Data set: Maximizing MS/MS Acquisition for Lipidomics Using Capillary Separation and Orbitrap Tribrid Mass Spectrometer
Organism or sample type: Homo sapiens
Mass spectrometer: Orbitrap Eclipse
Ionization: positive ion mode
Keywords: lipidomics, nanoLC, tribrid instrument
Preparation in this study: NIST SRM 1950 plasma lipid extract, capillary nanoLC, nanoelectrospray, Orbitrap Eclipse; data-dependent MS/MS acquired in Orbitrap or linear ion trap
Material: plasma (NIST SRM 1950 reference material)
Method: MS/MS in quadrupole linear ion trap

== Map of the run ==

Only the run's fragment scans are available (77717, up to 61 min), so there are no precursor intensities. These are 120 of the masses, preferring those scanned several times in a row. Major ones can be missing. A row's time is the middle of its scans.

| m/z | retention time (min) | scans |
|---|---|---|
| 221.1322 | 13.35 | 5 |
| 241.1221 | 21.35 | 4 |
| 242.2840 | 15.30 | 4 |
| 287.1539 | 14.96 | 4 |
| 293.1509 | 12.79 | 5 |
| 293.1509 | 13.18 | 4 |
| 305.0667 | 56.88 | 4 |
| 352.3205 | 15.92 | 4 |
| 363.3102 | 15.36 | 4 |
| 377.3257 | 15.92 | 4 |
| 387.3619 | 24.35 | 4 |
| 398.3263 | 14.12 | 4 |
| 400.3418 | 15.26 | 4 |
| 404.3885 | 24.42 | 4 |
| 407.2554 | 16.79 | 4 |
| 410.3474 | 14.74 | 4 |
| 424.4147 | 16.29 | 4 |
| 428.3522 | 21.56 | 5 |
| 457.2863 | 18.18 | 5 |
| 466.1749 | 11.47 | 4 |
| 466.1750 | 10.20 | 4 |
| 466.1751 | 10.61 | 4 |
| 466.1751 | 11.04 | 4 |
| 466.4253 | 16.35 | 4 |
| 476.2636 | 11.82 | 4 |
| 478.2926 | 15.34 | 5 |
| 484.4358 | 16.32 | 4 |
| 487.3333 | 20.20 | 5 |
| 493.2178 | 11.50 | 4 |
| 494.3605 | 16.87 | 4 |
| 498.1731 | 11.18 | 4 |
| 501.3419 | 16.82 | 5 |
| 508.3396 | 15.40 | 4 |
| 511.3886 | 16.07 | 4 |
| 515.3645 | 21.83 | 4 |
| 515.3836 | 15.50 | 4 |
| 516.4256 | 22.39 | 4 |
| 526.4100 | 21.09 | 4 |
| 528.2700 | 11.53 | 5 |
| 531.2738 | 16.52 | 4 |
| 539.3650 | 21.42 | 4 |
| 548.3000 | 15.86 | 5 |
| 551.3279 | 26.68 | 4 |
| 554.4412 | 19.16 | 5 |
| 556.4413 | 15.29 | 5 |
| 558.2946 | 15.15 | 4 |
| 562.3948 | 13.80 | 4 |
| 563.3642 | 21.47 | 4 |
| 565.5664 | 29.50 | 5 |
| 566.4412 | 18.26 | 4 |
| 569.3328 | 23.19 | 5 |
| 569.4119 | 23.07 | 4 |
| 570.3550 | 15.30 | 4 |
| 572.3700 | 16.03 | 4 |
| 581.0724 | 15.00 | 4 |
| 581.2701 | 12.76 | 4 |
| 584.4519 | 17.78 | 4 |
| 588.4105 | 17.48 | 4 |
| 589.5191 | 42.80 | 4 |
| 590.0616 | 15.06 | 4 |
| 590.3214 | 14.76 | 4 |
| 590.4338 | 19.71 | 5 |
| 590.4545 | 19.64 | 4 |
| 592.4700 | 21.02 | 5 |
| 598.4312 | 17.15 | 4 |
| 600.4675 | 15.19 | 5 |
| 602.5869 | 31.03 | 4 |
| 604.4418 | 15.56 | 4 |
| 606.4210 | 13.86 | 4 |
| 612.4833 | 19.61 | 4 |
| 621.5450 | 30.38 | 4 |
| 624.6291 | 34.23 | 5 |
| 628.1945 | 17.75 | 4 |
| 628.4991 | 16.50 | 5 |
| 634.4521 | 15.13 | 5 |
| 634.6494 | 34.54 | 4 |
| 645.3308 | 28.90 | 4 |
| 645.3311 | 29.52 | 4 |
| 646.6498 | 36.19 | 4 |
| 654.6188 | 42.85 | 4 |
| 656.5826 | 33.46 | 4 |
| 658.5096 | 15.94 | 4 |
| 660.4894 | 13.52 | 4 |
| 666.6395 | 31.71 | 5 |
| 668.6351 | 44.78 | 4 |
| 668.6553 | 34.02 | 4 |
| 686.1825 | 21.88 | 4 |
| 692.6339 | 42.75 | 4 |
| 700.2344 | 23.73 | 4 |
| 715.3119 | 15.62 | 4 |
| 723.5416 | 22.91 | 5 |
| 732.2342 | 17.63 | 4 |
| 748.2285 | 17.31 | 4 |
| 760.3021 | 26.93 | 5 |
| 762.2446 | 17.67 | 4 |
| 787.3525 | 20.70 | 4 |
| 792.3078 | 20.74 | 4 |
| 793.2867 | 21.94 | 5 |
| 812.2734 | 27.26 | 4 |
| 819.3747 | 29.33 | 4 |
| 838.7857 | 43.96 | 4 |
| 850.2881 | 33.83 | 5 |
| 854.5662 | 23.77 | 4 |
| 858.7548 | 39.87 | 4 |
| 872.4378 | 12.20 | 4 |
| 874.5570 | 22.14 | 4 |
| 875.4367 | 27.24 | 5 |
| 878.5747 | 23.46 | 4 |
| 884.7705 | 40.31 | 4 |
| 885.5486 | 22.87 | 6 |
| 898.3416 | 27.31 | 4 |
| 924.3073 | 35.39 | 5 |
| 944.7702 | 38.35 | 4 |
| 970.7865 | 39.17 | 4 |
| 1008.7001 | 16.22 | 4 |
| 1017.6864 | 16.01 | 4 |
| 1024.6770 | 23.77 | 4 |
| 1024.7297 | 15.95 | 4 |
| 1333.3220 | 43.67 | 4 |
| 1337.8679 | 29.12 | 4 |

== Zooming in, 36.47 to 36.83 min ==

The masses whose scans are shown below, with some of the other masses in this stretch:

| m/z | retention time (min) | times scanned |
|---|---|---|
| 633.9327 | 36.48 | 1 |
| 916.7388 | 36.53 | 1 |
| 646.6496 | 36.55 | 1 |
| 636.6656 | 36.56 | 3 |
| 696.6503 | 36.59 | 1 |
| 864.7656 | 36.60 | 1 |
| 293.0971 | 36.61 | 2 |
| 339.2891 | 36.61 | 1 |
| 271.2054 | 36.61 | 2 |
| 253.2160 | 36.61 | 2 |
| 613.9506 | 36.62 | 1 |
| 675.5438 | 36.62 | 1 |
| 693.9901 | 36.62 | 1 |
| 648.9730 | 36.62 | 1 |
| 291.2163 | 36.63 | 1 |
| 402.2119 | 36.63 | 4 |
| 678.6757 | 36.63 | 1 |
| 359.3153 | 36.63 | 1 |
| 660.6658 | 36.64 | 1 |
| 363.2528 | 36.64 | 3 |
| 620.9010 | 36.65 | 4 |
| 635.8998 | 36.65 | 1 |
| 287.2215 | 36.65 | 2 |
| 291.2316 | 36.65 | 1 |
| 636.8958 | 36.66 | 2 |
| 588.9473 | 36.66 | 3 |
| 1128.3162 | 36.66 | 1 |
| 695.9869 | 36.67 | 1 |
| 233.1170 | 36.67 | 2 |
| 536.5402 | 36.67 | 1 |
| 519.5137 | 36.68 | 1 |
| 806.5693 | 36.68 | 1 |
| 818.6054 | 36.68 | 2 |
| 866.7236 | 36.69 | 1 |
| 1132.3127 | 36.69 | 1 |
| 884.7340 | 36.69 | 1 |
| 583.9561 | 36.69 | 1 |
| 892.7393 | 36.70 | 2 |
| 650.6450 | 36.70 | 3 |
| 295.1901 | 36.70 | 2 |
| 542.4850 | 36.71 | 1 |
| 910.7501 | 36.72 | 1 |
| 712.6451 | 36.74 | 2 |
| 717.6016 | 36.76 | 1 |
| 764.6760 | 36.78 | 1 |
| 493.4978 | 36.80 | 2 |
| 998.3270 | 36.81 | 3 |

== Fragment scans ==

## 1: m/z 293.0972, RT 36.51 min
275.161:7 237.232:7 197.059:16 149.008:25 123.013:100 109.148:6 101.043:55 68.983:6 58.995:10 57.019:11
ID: Composition C19H14FO2+; not identified further. A better scan would help confirm this. Much of the strong signal is not assigned to this ion.

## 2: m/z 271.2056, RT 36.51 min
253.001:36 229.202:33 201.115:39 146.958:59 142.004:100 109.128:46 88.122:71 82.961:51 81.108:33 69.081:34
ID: No annotation.

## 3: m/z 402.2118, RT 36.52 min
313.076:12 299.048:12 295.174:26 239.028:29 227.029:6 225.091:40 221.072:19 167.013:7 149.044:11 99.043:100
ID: Likely siloxane background ion. A better scan would help confirm this.

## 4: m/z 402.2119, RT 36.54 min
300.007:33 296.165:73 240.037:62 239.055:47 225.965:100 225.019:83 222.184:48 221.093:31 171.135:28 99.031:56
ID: Likely siloxane background ion. A better scan would help confirm this.

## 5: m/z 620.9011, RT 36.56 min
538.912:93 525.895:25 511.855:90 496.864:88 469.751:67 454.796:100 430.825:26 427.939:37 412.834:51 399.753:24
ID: Likely inorganic or metal-containing ion.

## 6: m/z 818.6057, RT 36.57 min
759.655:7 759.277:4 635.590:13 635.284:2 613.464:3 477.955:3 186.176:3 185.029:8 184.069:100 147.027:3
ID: Best ion formula, uncertain: C48H85NO7P+.

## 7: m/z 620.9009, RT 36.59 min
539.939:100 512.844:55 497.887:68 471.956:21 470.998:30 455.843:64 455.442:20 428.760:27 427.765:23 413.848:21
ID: Likely inorganic or metal-containing ion.

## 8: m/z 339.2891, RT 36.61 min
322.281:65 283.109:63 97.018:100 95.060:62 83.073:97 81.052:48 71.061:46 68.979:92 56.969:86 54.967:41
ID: No confident match or formula.

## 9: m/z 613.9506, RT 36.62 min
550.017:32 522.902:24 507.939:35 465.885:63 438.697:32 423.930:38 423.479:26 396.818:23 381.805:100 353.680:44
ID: Likely inorganic or metal-containing ion.

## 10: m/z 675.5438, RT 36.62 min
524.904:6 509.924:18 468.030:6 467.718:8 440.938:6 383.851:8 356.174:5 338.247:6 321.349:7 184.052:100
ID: Best ion formula, uncertain: C37H76N2O6P+.
Fragment ions: 338.247 C23H32NO+

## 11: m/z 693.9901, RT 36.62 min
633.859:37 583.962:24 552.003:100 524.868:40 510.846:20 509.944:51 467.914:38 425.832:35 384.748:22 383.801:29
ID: Likely inorganic or metal-containing ion.

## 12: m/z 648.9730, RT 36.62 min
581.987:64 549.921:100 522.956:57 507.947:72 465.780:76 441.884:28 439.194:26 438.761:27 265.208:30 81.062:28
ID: Likely inorganic or metal-containing ion.

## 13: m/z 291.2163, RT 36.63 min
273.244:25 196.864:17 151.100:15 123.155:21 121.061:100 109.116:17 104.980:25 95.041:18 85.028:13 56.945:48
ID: No annotation.

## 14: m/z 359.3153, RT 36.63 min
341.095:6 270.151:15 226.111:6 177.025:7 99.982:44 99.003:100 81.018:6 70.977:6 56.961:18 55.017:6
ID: Best ion formula, uncertain: C21H43O4+. A better scan would help confirm this. Much of the strong signal is not assigned to this ion.

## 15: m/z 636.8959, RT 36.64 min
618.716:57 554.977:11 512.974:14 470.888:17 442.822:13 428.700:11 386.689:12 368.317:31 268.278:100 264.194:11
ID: Likely inorganic or metal-containing ion.

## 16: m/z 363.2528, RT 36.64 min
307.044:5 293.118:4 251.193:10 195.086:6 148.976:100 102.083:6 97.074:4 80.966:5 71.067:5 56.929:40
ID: Composition C22H35O4+; not identified further. A better scan would help confirm this. Much of the strong signal is not assigned to this ion.

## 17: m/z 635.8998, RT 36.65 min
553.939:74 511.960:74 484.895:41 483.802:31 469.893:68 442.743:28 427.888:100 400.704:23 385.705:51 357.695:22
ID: Likely inorganic or metal-containing ion.

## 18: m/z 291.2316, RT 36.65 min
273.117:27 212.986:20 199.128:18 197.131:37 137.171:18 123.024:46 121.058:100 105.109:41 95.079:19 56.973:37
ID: No confident match or formula.

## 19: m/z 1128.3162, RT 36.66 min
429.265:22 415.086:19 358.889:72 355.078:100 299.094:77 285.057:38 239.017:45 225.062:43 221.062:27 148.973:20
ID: Likely siloxane background ion. A better scan would help confirm this.

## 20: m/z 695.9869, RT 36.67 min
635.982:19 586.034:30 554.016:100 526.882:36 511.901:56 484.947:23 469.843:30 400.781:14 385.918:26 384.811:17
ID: Likely inorganic or metal-containing ion.

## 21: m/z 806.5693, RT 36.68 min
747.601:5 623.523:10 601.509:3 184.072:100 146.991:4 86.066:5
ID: phosphatidylcholine; PC 38:6; C46H80NO8P; [M+H]+.
Fragment ions: 184.072 C5H15NO4P+

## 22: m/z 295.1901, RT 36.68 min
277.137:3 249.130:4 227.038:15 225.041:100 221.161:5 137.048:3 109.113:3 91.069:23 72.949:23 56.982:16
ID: Likely siloxane background ion. A better scan would help confirm this.

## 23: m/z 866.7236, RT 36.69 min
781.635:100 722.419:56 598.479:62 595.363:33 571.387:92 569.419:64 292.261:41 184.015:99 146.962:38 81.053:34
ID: Composition C55H96NO6+; not identified further.

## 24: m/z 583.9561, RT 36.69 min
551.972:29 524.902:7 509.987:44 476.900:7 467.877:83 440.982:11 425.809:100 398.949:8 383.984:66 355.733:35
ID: Likely inorganic or metal-containing ion.

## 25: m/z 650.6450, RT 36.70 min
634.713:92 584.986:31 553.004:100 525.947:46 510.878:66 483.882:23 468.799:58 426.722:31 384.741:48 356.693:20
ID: Likely inorganic or metal-containing ion.

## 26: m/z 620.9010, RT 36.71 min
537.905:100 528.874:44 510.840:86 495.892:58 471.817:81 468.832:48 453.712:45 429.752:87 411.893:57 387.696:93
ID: Likely inorganic or metal-containing ion.

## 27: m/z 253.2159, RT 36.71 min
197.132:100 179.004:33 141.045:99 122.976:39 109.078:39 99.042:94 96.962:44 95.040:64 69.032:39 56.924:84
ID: Unknown.

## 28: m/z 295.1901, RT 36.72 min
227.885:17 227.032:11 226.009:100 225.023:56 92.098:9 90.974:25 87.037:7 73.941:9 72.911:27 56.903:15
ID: Likely siloxane background ion. A better scan would help confirm this.

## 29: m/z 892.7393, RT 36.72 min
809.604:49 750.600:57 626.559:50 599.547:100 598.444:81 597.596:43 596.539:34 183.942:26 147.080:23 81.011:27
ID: Composition C57H98NO6+; not identified further.
Fragment ions: 750.600 C48H80NO5+ (loss of C9H18O); 598.444 C37H60NO5+; 597.596 C42H77O+; 596.539 C40H70NO2+; 147.080 C10H11O+

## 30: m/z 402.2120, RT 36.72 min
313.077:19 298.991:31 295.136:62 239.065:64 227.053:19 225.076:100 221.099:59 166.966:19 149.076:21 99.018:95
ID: Likely siloxane background ion. A better scan would help confirm this.

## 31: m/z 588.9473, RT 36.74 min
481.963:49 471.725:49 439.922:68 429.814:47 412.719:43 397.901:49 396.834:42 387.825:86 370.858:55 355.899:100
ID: Likely inorganic or metal-containing ion.

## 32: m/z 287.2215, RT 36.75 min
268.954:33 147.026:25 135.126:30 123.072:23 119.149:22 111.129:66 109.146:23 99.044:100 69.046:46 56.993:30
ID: Best ion formula, uncertain: C16H31O4+. Much of the strong signal is not assigned to this ion.

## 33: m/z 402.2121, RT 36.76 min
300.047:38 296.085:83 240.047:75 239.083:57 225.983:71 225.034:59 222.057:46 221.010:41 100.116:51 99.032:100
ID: Likely siloxane background ion. A better scan would help confirm this.

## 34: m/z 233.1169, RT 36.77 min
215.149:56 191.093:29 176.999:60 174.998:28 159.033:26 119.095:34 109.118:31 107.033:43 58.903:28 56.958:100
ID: Not annotated.

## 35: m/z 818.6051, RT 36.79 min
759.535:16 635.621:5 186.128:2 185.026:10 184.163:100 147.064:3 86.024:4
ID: Best ion formula, uncertain: C48H85NO7P+. A better scan would help confirm this. Much of the strong signal is not assigned to this ion.

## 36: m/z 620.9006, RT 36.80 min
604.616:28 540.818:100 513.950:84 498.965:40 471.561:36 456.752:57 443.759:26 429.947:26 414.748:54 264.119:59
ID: Likely inorganic or metal-containing ion.

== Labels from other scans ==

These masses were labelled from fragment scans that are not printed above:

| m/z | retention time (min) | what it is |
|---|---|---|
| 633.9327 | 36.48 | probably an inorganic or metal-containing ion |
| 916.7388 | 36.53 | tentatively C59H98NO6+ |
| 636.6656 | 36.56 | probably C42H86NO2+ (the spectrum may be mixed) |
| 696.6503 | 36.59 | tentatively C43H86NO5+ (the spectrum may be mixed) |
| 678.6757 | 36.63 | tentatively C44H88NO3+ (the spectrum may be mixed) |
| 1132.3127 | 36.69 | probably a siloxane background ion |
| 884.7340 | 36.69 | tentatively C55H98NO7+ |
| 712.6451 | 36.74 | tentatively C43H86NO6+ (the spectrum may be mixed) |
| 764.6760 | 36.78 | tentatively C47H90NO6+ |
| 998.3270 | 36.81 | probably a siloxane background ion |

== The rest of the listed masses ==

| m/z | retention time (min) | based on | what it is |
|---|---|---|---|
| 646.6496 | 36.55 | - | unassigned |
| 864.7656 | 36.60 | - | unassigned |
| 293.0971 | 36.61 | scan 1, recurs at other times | probably C19H14FO2+ (the spectrum may be mixed) (perhaps background, or a peak's tail) |
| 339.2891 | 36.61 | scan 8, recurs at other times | unassigned (perhaps background, or a peak's tail) |
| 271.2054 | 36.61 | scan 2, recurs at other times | unassigned (perhaps background, or a peak's tail) |
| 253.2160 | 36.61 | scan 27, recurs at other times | unassigned (perhaps background, or a peak's tail) |
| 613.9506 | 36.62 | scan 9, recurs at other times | probably an inorganic or metal-containing ion (perhaps background, or a peak's tail) |
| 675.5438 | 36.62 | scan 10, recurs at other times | tentatively C37H76N2O6P+ (perhaps background, or a peak's tail) |
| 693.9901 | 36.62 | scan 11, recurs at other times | probably an inorganic or metal-containing ion (perhaps background, or a peak's tail) |
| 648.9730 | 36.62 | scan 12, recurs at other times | probably an inorganic or metal-containing ion (perhaps background, or a peak's tail) |
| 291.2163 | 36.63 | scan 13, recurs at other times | unassigned (perhaps background, or a peak's tail) |
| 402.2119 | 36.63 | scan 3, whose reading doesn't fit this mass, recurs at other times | unassigned (perhaps background, or a peak's tail) |
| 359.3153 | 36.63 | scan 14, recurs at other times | tentatively C21H43O4+ (the spectrum may be mixed) (perhaps background, or a peak's tail) |
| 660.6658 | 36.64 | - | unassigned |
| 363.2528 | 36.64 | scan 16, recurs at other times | probably C22H35O4+ (the spectrum may be mixed) (perhaps background, or a peak's tail) |
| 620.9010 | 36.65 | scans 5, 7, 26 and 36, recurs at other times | probably an inorganic or metal-containing ion (perhaps background, or a peak's tail) |
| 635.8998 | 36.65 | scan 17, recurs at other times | probably an inorganic or metal-containing ion (perhaps background, or a peak's tail) |
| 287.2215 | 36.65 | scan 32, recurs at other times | tentatively C16H31O4+ (the spectrum may be mixed) (perhaps background, or a peak's tail) |
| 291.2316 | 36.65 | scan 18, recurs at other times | unassigned (perhaps background, or a peak's tail) |
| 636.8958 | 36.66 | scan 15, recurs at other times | probably an inorganic or metal-containing ion (perhaps background, or a peak's tail) |
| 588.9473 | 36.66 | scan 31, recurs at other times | probably an inorganic or metal-containing ion (perhaps background, or a peak's tail) |
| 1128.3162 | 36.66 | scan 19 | probably a siloxane background ion |
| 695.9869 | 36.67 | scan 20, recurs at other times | probably an inorganic or metal-containing ion (perhaps background, or a peak's tail) |
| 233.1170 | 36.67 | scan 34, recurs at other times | unassigned (perhaps background, or a peak's tail) |
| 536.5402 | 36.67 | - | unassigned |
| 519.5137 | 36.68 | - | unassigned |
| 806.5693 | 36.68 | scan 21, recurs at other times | PC 38:6, C46H80NO8P [M+H]+ (perhaps background, or a peak's tail) |
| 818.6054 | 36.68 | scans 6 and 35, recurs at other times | tentatively C48H85NO7P+ (perhaps background, or a peak's tail) |
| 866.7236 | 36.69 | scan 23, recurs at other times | probably C55H96NO6+ (perhaps background, or a peak's tail) |
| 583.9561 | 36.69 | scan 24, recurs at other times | probably an inorganic or metal-containing ion (perhaps background, or a peak's tail) |
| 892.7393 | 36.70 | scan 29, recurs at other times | C57H98NO6+ (perhaps background, or a peak's tail) |
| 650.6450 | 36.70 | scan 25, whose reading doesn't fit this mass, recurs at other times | unassigned (perhaps background, or a peak's tail) |
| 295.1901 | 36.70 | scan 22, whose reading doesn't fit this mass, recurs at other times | unassigned (perhaps background, or a peak's tail) |
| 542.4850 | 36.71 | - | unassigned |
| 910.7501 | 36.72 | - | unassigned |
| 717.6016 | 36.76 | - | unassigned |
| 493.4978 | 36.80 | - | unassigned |